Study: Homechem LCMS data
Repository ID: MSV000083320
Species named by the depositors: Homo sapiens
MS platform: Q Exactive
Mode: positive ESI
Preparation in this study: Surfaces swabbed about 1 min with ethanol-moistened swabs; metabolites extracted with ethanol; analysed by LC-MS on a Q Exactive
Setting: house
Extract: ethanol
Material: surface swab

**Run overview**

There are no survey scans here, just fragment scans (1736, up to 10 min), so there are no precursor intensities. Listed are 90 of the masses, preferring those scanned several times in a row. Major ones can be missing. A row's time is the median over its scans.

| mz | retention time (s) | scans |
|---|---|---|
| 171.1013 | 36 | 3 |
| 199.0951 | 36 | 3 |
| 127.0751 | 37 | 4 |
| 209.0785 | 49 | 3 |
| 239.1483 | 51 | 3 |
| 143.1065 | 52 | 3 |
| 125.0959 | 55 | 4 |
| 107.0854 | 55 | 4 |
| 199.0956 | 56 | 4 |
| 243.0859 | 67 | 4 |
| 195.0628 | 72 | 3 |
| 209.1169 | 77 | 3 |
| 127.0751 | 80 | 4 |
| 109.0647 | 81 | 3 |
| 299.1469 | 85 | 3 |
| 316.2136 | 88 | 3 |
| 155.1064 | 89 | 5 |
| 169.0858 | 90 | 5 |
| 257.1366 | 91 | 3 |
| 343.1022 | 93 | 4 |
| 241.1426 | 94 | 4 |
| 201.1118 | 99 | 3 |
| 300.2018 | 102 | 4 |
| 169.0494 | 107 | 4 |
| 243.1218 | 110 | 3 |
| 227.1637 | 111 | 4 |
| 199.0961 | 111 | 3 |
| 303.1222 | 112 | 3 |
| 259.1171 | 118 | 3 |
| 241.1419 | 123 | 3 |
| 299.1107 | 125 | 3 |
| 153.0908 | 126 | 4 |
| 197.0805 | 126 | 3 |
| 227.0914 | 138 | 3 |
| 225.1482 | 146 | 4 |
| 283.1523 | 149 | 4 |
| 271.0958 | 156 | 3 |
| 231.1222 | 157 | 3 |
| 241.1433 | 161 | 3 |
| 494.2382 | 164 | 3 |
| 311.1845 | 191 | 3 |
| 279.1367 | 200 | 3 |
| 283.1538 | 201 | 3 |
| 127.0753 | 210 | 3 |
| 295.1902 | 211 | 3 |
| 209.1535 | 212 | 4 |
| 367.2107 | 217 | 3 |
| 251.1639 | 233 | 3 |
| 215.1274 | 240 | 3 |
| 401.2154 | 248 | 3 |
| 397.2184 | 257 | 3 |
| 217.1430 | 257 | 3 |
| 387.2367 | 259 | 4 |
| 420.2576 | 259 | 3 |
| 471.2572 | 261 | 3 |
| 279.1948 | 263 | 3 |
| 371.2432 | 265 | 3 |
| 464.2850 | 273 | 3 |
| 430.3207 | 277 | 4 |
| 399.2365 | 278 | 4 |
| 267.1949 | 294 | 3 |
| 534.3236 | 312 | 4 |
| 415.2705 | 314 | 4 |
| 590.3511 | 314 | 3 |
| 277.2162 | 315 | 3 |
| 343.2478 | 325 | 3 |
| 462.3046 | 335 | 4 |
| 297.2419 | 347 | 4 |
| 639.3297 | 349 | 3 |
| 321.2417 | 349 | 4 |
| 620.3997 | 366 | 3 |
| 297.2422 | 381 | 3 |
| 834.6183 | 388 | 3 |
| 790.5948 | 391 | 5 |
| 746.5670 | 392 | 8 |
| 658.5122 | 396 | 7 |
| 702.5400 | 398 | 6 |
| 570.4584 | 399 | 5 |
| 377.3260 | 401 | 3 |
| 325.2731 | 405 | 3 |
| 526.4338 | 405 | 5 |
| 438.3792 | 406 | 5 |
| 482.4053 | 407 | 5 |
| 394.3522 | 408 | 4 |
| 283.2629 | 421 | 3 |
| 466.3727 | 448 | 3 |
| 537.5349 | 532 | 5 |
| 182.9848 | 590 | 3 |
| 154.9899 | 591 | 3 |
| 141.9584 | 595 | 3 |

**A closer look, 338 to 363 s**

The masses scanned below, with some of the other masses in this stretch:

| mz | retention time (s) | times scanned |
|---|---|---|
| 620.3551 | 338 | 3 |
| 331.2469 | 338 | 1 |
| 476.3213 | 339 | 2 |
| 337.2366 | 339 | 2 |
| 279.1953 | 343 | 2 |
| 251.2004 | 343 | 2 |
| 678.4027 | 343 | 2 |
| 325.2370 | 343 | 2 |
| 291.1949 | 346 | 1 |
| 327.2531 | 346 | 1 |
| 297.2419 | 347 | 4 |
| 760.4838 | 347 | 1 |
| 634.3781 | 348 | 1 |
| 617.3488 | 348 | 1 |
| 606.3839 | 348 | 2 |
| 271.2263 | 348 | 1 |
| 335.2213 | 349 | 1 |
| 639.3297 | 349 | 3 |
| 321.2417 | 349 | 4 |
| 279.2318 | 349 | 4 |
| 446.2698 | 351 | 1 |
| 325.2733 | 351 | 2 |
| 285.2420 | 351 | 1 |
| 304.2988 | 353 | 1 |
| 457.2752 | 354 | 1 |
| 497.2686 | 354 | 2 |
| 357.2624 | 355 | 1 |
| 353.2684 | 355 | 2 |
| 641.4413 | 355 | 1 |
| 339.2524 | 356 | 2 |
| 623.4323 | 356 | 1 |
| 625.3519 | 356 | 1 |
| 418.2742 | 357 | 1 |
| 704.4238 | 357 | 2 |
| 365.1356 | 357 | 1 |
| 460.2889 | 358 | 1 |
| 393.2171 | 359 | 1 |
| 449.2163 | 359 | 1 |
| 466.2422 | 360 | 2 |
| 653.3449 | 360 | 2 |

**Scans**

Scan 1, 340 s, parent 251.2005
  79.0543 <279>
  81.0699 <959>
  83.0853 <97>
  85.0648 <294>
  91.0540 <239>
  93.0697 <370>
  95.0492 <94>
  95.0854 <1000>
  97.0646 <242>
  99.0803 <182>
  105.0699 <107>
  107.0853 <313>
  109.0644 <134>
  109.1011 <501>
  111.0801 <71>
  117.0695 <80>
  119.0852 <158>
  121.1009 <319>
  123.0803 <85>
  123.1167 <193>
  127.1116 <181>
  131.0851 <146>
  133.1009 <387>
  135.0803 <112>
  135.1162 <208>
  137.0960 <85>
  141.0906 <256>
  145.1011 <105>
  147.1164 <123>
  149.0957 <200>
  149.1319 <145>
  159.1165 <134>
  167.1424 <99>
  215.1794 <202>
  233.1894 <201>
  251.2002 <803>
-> Ion formula C16H27O2+; adduct and structure open. Possibly formed in the source. Estimated probability 1.00.
Assigned peaks:
79.0543 = C6H7+
81.0699 = C6H9+
83.0853 = C6H11+
85.0648 = C5H9O+
91.0540 = C7H7+
93.0697 = C7H9+
95.0492 = C6H7O+
95.0854 = C7H11+
97.0646 = C6H9O+
99.0803 = C6H11O+
105.0699 = C8H9+
107.0853 = C8H11+
109.0644 = C7H9O+
109.1011 = C8H13+
111.0801 = C7H11O+
117.0695 = C9H9+
119.0852 = C9H11+
123.1167 = C9H15+
127.1116 = C8H15O+
131.0851 = C10H11+
135.1162 = C10H15+
137.0960 = C9H13O+
141.0906 = C8H13O2+
147.1164 = C11H15+
149.0957 = C10H13O+
149.1319 = C11H17+
167.1424 = C11H19O+ loss of C5H8O
215.1794 = C16H23+ loss of 2 H2O
233.1894 = C16H25O+ loss of H2O
251.2002 = precursor

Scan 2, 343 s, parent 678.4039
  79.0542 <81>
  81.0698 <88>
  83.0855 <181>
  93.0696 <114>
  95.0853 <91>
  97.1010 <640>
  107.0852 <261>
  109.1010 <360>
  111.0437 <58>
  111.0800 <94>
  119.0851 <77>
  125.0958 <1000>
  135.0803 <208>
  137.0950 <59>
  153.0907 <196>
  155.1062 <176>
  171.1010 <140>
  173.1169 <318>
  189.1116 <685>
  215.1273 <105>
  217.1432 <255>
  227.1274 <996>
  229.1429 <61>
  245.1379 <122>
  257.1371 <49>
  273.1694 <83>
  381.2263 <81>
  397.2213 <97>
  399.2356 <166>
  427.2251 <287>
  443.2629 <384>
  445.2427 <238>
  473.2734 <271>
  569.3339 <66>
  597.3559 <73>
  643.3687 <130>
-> Likely formula C33H56O13 ([M+NH4]+, ion C33H60NO13+). Estimated probability 0.97.
Assigned peaks:
79.0542 = C6H7+
81.0698 = C6H9+
83.0855 = C6H11+
93.0696 = C7H9+
95.0853 = C7H11+
97.1010 = C7H13+
107.0852 = C8H11+
109.1010 = C8H13+
111.0437 = C6H7O2+
111.0800 = C7H11O+
119.0851 = C9H11+
137.0950 = C9H13O+
153.0907 = C9H13O2+
155.1062 = C9H15O2+
171.1010 = C9H15O3+
173.1169 = C9H17O3+
189.1116 = C9H17O4+
215.1273 = C11H19O4+
217.1432 = C11H21O4+
227.1274 = C12H19O4+
229.1429 = C12H21O4+
245.1379 = C12H21O5+
257.1371 = C13H21O5+
273.1694 = C14H25O5+
381.2263 = C21H33O6+
397.2213 = C21H33O7+
399.2356 = C21H35O7+
443.2629 = C23H39O8+
445.2427 = C22H37O9+
473.2734 = C24H41O9+
643.3687 = C33H55O12+ loss of H2O + NH3

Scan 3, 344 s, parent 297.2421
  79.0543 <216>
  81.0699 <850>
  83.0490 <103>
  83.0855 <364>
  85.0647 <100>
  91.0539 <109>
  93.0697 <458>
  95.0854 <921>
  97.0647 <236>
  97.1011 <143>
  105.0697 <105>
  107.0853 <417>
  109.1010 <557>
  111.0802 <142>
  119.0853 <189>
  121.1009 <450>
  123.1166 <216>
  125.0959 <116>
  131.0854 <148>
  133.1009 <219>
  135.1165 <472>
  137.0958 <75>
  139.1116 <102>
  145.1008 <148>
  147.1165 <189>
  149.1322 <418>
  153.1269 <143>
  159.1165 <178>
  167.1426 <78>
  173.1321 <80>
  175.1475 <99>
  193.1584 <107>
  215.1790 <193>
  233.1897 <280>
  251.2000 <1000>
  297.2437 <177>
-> Ion formula C18H33O3+; adduct and structure open. Estimated probability 1.00.
Assigned peaks:
79.0543 = C6H7+
81.0699 = C6H9+
83.0490 = C5H7O+
83.0855 = C6H11+
85.0647 = C5H9O+
91.0539 = C7H7+
93.0697 = C7H9+
95.0854 = C7H11+
97.0647 = C6H9O+
97.1011 = C7H13+
105.0697 = C8H9+
107.0853 = C8H11+
109.1010 = C8H13+
111.0802 = C7H11O+
119.0853 = C9H11+
123.1166 = C9H15+
131.0854 = C10H11+
135.1165 = C10H15+
137.0958 = C9H13O+
139.1116 = C9H15O+
145.1008 = C11H13+
147.1165 = C11H15+
149.1322 = C11H17+
153.1269 = C10H17O+
159.1165 = C12H15+
167.1426 = C11H19O+
193.1584 = C13H21O+
215.1790 = C16H23+
233.1897 = C16H25O+
251.2000 = C16H27O2+ loss of C2H6O
297.2437 = precursor

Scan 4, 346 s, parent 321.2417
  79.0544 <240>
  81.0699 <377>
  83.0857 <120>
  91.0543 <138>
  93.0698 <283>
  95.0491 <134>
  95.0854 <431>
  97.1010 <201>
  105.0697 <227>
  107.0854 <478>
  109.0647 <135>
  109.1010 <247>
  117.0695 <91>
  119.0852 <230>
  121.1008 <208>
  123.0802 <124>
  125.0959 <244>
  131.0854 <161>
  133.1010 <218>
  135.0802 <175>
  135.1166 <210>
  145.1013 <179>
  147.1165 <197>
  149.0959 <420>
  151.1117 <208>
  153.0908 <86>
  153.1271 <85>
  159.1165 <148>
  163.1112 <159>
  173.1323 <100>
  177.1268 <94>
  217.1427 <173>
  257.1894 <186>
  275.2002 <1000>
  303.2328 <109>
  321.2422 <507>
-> Tentatively the lipid FA 18:4;O ethyl ester (C20H32O3, [M+H]+). Estimated probability 0.69.
Assigned peaks:
79.0544 = C6H7+
81.0699 = C6H9+
83.0857 = C6H11+
91.0543 = C7H7+
93.0698 = C7H9+
95.0491 = C6H7O+
95.0854 = C7H11+
97.1010 = C7H13+
105.0697 = C8H9+
107.0854 = C8H11+
109.0647 = C7H9O+
109.1010 = C8H13+
117.0695 = C9H9+
119.0852 = C9H11+
131.0854 = C10H11+
135.1166 = C10H15+
145.1013 = C11H13+
147.1165 = C11H15+
149.0959 = C10H13O+
151.1117 = C10H15O+
153.0908 = C9H13O2+
153.1271 = C10H17O+
159.1165 = C12H15+
163.1112 = C11H15O+
173.1323 = C13H17+
177.1268 = C12H17O+
257.1894 = C18H25O+
275.2002 = C18H27O2+ loss of C2H6O
321.2422 = precursor

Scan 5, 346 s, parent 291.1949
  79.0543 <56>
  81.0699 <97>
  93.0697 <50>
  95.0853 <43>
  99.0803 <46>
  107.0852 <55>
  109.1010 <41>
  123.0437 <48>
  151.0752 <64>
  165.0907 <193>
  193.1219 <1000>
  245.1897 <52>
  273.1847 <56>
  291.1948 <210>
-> Ion formula C18H27O3+; adduct and structure open. Possibly formed in the source. Estimated probability 0.99.
Assigned peaks:
79.0543 = C6H7+
81.0699 = C6H9+
93.0697 = C7H9+
95.0853 = C7H11+
99.0803 = C6H11O+
107.0852 = C8H11+
109.1010 = C8H13+
123.0437 = C7H7O2+
151.0752 = C9H11O2+
165.0907 = C10H13O2+
193.1219 = C12H17O2+ loss of C6H10O
245.1897 = C17H25O+ loss of CH2O2
273.1847 = C18H25O2+ loss of H2O
291.1948 = precursor

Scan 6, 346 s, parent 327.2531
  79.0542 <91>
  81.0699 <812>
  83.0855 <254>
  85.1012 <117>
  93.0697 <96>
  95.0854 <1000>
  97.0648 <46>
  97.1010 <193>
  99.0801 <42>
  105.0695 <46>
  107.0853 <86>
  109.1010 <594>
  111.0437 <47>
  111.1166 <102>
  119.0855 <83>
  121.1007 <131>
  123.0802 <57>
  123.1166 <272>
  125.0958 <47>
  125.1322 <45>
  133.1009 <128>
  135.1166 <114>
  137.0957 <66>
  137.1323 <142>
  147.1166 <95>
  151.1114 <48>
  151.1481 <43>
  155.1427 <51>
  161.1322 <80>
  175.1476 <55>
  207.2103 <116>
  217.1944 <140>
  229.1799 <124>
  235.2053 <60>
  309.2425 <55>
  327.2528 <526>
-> Ion formula C19H35O4+; adduct and structure open. Estimated probability 0.99.
Assigned peaks:
79.0542 = C6H7+
81.0699 = C6H9+
83.0855 = C6H11+
85.1012 = C6H13+
93.0697 = C7H9+
95.0854 = C7H11+
97.0648 = C6H9O+
97.1010 = C7H13+
99.0801 = C6H11O+
105.0695 = C8H9+
107.0853 = C8H11+
109.1010 = C8H13+
111.0437 = C6H7O2+
111.1166 = C8H15+
119.0855 = C9H11+
123.1166 = C9H15+
125.1322 = C9H17+
135.1166 = C10H15+
137.0957 = C9H13O+
137.1323 = C10H17+
147.1166 = C11H15+
151.1114 = C10H15O+
151.1481 = C11H19+
155.1427 = C10H19O+
161.1322 = C12H17+
175.1476 = C13H19+
207.2103 = C15H27+
217.1944 = C16H25+
229.1799 = C13H25O3+ loss of C6H10O
235.2053 = C16H27O+ loss of C3H8O3
309.2425 = C19H33O3+ loss of H2O
327.2528 = precursor

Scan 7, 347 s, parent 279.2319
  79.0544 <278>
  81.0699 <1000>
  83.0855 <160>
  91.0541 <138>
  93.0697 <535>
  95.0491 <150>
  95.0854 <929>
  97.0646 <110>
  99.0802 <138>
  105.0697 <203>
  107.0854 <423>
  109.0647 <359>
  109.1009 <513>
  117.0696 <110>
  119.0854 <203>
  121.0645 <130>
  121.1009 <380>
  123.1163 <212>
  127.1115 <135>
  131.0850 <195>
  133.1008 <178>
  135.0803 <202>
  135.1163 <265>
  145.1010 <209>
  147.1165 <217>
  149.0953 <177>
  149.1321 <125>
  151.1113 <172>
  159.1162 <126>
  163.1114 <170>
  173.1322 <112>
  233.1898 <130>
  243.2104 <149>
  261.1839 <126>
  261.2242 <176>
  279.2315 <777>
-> Ion formula C18H31O2+; adduct and structure open. Estimated probability 1.00. Likely class: Fatty Acyls.
Assigned peaks:
79.0544 = C6H7+
81.0699 = C6H9+
83.0855 = C6H11+
91.0541 = C7H7+
93.0697 = C7H9+
95.0491 = C6H7O+
95.0854 = C7H11+
97.0646 = C6H9O+
99.0802 = C6H11O+
105.0697 = C8H9+
107.0854 = C8H11+
109.0647 = C7H9O+
109.1009 = C8H13+
117.0696 = C9H9+
119.0854 = C9H11+
121.0645 = C8H9O+
123.1163 = C9H15+
127.1115 = C8H15O+
131.0850 = C10H11+
135.1163 = C10H15+
145.1010 = C11H13+
147.1165 = C11H15+
149.0953 = C10H13O+
149.1321 = C11H17+
151.1113 = C10H15O+
163.1114 = C11H15O+
233.1898 = C16H25O+ loss of C2H6O
243.2104 = C18H27+ loss of 2 H2O
279.2315 = precursor

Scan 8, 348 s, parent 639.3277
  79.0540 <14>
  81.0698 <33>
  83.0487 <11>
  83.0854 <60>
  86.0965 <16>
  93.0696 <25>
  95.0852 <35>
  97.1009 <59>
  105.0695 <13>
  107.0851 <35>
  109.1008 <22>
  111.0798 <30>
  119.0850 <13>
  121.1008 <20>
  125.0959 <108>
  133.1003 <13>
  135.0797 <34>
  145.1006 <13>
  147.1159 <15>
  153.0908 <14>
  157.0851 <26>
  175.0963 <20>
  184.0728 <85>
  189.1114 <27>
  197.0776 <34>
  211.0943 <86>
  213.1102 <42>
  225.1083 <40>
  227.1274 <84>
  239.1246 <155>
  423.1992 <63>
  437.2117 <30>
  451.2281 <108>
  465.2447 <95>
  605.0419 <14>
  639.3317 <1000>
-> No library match. No confident formula. Small ions: 147.1159 C11H15+, 145.1006 C11H13+, 119.0850 C9H11+, 109.1008 C8H13+, 107.0851 C8H11+, 105.0695 C8H9+, 97.1009 C7H13+, 95.0852 C7H11+, 93.0696 C7H9+, 86.0965 C5H12N+, 83.0854 C6H11+, 81.0698 C6H9+, 79.0540 C6H7+.

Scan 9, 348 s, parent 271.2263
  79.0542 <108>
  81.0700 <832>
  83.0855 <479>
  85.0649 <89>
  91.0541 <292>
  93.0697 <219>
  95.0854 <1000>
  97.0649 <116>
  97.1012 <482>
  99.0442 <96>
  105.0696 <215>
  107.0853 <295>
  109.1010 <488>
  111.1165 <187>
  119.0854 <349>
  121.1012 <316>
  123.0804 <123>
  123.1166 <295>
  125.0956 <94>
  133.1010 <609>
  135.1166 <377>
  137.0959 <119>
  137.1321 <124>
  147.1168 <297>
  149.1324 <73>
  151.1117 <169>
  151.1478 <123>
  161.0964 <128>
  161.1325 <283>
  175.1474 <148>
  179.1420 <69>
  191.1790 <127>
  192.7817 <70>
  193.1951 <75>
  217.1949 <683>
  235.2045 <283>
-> Level 3: related to the [M+H]+ ion of Nephrosteranic acid, CCCCCCCCCCCC1OC(=O)C(C)C1C(=O)O, with -CO (-27.9949 Da). Likely C16H30O3, observed as [M+H]+. The scaffold is a hypothesis.
Assigned peaks:
79.0542 = C6H7+
81.0700 = C6H9+
83.0855 = C6H11+
91.0541 = C7H7+
93.0697 = C7H9+
95.0854 = C7H11+
97.0649 = C6H9O+
97.1012 = C7H13+
105.0696 = C8H9+
107.0853 = C8H11+
109.1010 = C8H13+
119.0854 = C9H11+
123.1166 = C9H15+
135.1166 = C10H15+
137.0959 = C9H13O+
137.1321 = C10H17+
147.1168 = C11H15+
149.1324 = C11H17+
175.1474 = C13H19+
217.1949 = C16H25+ loss of 3 H2O
235.2045 = C16H27O+ loss of 2 H2O

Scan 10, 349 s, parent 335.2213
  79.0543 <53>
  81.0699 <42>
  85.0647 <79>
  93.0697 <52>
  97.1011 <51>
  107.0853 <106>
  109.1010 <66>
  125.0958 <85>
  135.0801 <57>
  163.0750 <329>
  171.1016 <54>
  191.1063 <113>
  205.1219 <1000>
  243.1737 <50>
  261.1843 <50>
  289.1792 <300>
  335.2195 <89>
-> Ion formula C20H31O4+; adduct and structure open. Estimated probability 1.00.
Assigned peaks:
79.0543 = C6H7+
81.0699 = C6H9+
85.0647 = C5H9O+
93.0697 = C7H9+
97.1011 = C7H13+
107.0853 = C8H11+
109.1010 = C8H13+
163.0750 = C10H11O2+
171.1016 = C9H15O3+
191.1063 = C12H15O2+
205.1219 = C13H17O2+
243.1737 = C17H23O+ loss of C3H8O3
261.1843 = C17H25O2+ loss of C3H6O2
289.1792 = C18H25O3+ loss of C2H6O
335.2195 = precursor

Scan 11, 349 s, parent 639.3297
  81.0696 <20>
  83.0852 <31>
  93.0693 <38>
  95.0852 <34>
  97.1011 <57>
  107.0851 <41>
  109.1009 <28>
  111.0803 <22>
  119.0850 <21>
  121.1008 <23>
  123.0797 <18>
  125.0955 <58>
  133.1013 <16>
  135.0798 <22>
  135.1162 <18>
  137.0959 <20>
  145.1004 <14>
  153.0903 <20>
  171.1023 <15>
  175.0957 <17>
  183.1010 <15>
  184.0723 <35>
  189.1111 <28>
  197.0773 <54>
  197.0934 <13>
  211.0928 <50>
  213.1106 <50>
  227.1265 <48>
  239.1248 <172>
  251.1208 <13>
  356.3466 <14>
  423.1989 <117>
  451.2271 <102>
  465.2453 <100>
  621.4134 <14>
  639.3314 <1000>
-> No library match. No confident formula. Small ions: 145.1004 C11H13+, 137.0959 C9H13O+, 135.1162 C10H15+, 119.0850 C9H11+, 111.0803 C7H11O+, 109.1009 C8H13+, 107.0851 C8H11+, 97.1011 C7H13+, 95.0852 C7H11+, 93.0693 C7H9+, 83.0852 C6H11+, 81.0696 C6H9+.

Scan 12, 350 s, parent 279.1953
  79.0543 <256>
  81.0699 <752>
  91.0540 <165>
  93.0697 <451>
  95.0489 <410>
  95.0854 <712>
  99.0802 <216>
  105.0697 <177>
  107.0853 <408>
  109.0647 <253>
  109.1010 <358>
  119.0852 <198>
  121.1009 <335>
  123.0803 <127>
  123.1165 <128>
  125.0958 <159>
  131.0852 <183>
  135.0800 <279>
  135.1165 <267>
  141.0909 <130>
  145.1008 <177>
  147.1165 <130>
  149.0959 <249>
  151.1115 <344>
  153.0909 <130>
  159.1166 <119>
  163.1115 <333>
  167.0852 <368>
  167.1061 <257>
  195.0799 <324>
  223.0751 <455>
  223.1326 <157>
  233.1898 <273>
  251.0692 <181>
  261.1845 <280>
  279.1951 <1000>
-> Ion formula C17H27O3+; adduct and structure open. Estimated probability 0.99.
Assigned peaks:
79.0543 = C6H7+
81.0699 = C6H9+
91.0540 = C7H7+
93.0697 = C7H9+
95.0489 = C6H7O+
95.0854 = C7H11+
99.0802 = C6H11O+
105.0697 = C8H9+
107.0853 = C8H11+
109.0647 = C7H9O+
109.1010 = C8H13+
119.0852 = C9H11+
123.1165 = C9H15+
131.0852 = C10H11+
135.1165 = C10H15+
141.0909 = C8H13O2+
145.1008 = C11H13+
147.1165 = C11H15+
149.0959 = C10H13O+
151.1115 = C10H15O+
153.0909 = C9H13O2+
159.1166 = C12H15+
163.1115 = C11H15O+
167.1061 = C10H15O2+
223.1326 = C13H19O3+ loss of C4H8
233.1898 = C16H25O+ loss of CH2O2
261.1845 = C17H25O2+ loss of H2O
279.1951 = precursor

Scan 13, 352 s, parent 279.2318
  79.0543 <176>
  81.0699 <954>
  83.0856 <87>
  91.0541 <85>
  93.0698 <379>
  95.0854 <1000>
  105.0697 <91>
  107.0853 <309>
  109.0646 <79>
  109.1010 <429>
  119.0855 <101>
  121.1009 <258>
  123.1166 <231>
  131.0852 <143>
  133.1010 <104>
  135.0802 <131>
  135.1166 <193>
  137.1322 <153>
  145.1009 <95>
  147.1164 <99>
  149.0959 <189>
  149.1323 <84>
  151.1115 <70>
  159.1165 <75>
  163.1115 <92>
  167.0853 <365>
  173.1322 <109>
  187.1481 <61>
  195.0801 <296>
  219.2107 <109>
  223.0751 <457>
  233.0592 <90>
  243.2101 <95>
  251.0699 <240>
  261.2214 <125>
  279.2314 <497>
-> Ion formula C18H31O2+; adduct and structure open. Estimated probability 1.00.
Assigned peaks:
79.0543 = C6H7+
81.0699 = C6H9+
83.0856 = C6H11+
91.0541 = C7H7+
93.0698 = C7H9+
95.0854 = C7H11+
105.0697 = C8H9+
107.0853 = C8H11+
109.0646 = C7H9O+
109.1010 = C8H13+
119.0855 = C9H11+
123.1166 = C9H15+
131.0852 = C10H11+
135.1166 = C10H15+
137.1322 = C10H17+
145.1009 = C11H13+
147.1164 = C11H15+
149.0959 = C10H13O+
149.1323 = C11H17+
151.1115 = C10H15O+
163.1115 = C11H15O+
219.2107 = C16H27+ loss of C2H4O2
243.2101 = C18H27+ loss of 2 H2O
261.2214 = C18H29O+ loss of H2O
279.2314 = precursor

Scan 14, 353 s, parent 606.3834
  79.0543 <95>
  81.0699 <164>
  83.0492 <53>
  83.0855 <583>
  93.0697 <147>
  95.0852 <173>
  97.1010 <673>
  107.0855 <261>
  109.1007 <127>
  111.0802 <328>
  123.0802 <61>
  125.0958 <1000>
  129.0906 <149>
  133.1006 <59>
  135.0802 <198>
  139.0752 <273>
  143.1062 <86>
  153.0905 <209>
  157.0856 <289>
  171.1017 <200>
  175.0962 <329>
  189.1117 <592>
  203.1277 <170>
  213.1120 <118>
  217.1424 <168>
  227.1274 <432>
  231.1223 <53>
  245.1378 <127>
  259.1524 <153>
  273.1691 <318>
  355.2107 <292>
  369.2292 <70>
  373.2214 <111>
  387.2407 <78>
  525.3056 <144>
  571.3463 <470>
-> Likely formula C30H52O11 ([M+NH4]+, ion C30H56NO11+). Estimated probability 0.98.
Assigned peaks:
79.0543 = C6H7+
81.0699 = C6H9+
83.0492 = C5H7O+
83.0855 = C6H11+
93.0697 = C7H9+
95.0852 = C7H11+
97.1010 = C7H13+
107.0855 = C8H11+
109.1007 = C8H13+
111.0802 = C7H11O+
129.0906 = C7H13O2+
139.0752 = C8H11O2+
143.1062 = C8H15O2+
153.0905 = C9H13O2+
157.0856 = C8H13O3+
171.1017 = C9H15O3+
175.0962 = C8H15O4+
189.1117 = C9H17O4+
203.1277 = C10H19O4+
213.1120 = C11H17O4+
217.1424 = C11H21O4+
227.1274 = C12H19O4+
231.1223 = C11H19O5+
245.1378 = C12H21O5+
273.1691 = C14H25O5+
355.2107 = C19H31O6+
373.2214 = C19H33O7+
525.3056 = C28H45O9+
571.3463 = C30H51O10+ loss of H2O + NH3

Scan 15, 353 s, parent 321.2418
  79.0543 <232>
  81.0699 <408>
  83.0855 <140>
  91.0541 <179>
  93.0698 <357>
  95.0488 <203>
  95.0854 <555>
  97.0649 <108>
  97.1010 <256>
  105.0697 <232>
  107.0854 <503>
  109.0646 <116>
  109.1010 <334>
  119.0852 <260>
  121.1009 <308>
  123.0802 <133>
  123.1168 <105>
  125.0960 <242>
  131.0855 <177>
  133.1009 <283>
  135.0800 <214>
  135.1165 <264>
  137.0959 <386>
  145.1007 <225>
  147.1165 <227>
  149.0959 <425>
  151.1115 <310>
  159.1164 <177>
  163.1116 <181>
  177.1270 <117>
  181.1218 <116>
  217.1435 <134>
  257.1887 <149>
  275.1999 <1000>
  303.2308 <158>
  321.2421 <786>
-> Ion formula C20H33O3+; adduct and structure open. Estimated probability 1.00.
Assigned peaks:
79.0543 = C6H7+
81.0699 = C6H9+
83.0855 = C6H11+
91.0541 = C7H7+
93.0698 = C7H9+
95.0488 = C6H7O+
95.0854 = C7H11+
97.0649 = C6H9O+
97.1010 = C7H13+
105.0697 = C8H9+
107.0854 = C8H11+
109.0646 = C7H9O+
109.1010 = C8H13+
119.0852 = C9H11+
123.1168 = C9H15+
131.0855 = C10H11+
135.1165 = C10H15+
137.0959 = C9H13O+
145.1007 = C11H13+
147.1165 = C11H15+
149.0959 = C10H13O+
151.1115 = C10H15O+
159.1164 = C12H15+
163.1116 = C11H15O+
177.1270 = C12H17O+
181.1218 = C11H17O2+
257.1887 = C18H25O+
275.1999 = C18H27O2+ loss of C2H6O
303.2308 = C20H31O2+ loss of H2O
321.2421 = precursor

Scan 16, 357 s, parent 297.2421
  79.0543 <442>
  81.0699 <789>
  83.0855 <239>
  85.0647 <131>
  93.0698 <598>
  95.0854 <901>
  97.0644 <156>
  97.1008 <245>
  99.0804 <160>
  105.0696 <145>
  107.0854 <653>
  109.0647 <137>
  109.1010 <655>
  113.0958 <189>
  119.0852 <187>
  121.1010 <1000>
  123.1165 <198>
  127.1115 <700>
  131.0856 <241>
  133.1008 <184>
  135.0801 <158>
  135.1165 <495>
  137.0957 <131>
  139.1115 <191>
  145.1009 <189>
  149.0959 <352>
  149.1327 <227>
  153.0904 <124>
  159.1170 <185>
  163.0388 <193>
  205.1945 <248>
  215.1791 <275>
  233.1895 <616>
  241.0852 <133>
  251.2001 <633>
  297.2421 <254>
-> Ion formula C18H33O3+; adduct and structure open. Estimated probability 1.00.
Assigned peaks:
79.0543 = C6H7+
81.0699 = C6H9+
83.0855 = C6H11+
85.0647 = C5H9O+
93.0698 = C7H9+
95.0854 = C7H11+
97.0644 = C6H9O+
97.1008 = C7H13+
99.0804 = C6H11O+
105.0696 = C8H9+
107.0854 = C8H11+
109.0647 = C7H9O+
109.1010 = C8H13+
113.0958 = C7H13O+
119.0852 = C9H11+
123.1165 = C9H15+
127.1115 = C8H15O+
131.0856 = C10H11+
135.1165 = C10H15+
137.0957 = C9H13O+
139.1115 = C9H15O+
145.1009 = C11H13+
149.0959 = C10H13O+
149.1327 = C11H17+
153.0904 = C9H13O2+
159.1170 = C12H15+
205.1945 = C15H25+ loss of C3H8O3
215.1791 = C16H23+
233.1895 = C16H25O+
251.2001 = C16H27O2+ loss of C2H6O
297.2421 = precursor

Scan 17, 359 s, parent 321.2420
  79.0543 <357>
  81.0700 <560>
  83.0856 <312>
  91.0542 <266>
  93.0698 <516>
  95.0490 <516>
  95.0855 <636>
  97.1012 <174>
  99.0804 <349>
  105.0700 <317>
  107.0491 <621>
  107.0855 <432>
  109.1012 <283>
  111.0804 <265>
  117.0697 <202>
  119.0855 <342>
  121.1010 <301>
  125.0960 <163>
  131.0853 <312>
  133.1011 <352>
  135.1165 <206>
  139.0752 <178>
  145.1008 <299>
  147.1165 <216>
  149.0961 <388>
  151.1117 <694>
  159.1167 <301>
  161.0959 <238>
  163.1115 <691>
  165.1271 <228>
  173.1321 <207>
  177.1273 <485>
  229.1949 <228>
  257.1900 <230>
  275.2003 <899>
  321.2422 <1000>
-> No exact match. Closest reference: FA 18:2;O3 ([M+H-2H2O]+ 293.2111), shifted by +28.0313 (+C2H4). Ion formula C20H33O3+. Reads as C2H4 more (chain two carbons longer, or two methyls). The link is tentative.
Assigned peaks:
79.0543 = C6H7+
81.0700 = C6H9+
83.0856 = C6H11+
91.0542 = C7H7+
93.0698 = C7H9+
95.0490 = C6H7O+
95.0855 = C7H11+
97.1012 = C7H13+
105.0700 = C8H9+
107.0491 = C7H7O+
107.0855 = C8H11+
109.1012 = C8H13+
117.0697 = C9H9+
119.0855 = C9H11+
131.0853 = C10H11+
135.1165 = C10H15+
145.1008 = C11H13+
147.1165 = C11H15+
149.0961 = C10H13O+
151.1117 = C10H15O+
159.1167 = C12H15+
163.1115 = C11H15O+
165.1271 = C11H17O+
173.1321 = C13H17+
177.1273 = C12H17O+
229.1949 = C17H25+ loss of C3H8O3
257.1900 = C18H25O+
275.2003 = C18H27O2+ loss of C2H6O
321.2422 = precursor

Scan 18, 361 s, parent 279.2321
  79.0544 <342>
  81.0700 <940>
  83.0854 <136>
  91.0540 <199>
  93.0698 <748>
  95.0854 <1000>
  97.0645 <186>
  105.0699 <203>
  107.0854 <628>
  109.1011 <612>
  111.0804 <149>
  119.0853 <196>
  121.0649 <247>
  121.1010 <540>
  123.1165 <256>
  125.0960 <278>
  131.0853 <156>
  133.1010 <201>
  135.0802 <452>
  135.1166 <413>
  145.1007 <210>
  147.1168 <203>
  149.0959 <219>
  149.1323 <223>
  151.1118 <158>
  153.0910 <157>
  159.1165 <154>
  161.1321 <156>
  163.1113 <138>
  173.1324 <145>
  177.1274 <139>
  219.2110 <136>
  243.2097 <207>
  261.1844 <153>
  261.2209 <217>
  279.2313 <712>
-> Ion formula C18H31O2+; adduct and structure open. Estimated probability 1.00.
Assigned peaks:
79.0544 = C6H7+
81.0700 = C6H9+
83.0854 = C6H11+
91.0540 = C7H7+
93.0698 = C7H9+
95.0854 = C7H11+
97.0645 = C6H9O+
105.0699 = C8H9+
107.0854 = C8H11+
109.1011 = C8H13+
111.0804 = C7H11O+
119.0853 = C9H11+
121.0649 = C8H9O+
123.1165 = C9H15+
131.0853 = C10H11+
135.1166 = C10H15+
145.1007 = C11H13+
147.1168 = C11H15+
149.0959 = C10H13O+
149.1323 = C11H17+
151.1118 = C10H15O+
153.0910 = C9H13O2+
161.1321 = C12H17+
163.1113 = C11H15O+
177.1274 = C12H17O+
219.2110 = C16H27+ loss of C2H4O2
243.2097 = C18H27+ loss of 2 H2O
261.2209 = C18H29O+ loss of H2O
279.2313 = precursor

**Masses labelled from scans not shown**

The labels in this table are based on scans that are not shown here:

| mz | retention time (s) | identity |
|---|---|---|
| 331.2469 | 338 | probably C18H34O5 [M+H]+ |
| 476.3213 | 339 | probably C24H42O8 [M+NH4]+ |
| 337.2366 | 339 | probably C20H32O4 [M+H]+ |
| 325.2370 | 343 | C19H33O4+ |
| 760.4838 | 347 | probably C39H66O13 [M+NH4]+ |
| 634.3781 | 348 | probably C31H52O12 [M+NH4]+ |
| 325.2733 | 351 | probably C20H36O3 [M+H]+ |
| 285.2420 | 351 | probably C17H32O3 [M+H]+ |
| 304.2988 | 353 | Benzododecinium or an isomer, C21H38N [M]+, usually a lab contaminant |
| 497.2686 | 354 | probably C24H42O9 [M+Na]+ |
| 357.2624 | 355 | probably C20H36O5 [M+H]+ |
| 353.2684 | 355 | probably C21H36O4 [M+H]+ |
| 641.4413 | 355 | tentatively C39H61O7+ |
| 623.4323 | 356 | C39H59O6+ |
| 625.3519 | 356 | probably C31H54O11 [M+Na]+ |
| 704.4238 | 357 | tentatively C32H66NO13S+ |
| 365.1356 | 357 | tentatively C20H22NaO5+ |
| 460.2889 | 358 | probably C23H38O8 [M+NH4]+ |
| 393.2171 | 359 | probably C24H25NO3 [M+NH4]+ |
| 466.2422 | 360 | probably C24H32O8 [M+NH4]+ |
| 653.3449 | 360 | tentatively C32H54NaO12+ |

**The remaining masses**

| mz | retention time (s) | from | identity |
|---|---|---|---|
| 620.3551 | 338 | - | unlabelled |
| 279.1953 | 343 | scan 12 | C17H27O3+ |
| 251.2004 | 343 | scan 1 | C16H27O2+ |
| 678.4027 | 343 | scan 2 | probably C33H56O13 [M+NH4]+ |
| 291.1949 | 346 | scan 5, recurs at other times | C18H27O3+ (perhaps background, or a peak's tail) |
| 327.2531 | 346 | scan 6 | C19H35O4+ |
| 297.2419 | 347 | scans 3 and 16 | C18H33O3+ |
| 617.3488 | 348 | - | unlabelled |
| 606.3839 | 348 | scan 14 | probably C30H52O11 [M+NH4]+ |
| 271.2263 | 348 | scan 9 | probably C16H30O3 [M+H]+ |
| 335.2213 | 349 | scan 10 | C20H31O4+ |
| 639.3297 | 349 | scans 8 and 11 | unlabelled |
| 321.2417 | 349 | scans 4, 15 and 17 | tentatively FA 18:4;O ethyl ester, C20H32O3 [M+H]+ |
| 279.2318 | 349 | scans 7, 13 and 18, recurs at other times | C18H31O2+ (perhaps background, or a peak's tail) |
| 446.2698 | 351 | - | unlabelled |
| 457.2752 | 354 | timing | probably [M+H-H2O]+ of the molecule that gives 497.2686 (C24H42O9) |
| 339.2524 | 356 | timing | probably [M+H-H2O]+ of the molecule that gives 357.2624 (C20H36O5) |
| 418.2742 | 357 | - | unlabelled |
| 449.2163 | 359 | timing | probably [M+H]+ of the molecule that gives 466.2422 (C24H32O8) |

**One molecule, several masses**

- At 354 s, 2 masses probably come from one molecule, C24H42O9: 497.2686 [M+Na]+ and 457.2752 [M+H-H2O]+.
- At 355 s, 2 masses probably come from one molecule, C20H36O5: 357.2624 [M+H]+ and 339.2524 [M+H-H2O]+.
- At 360 s, 2 masses probably come from one molecule, C24H32O8: 466.2422 [M+NH4]+ and 449.2163 [M+H]+.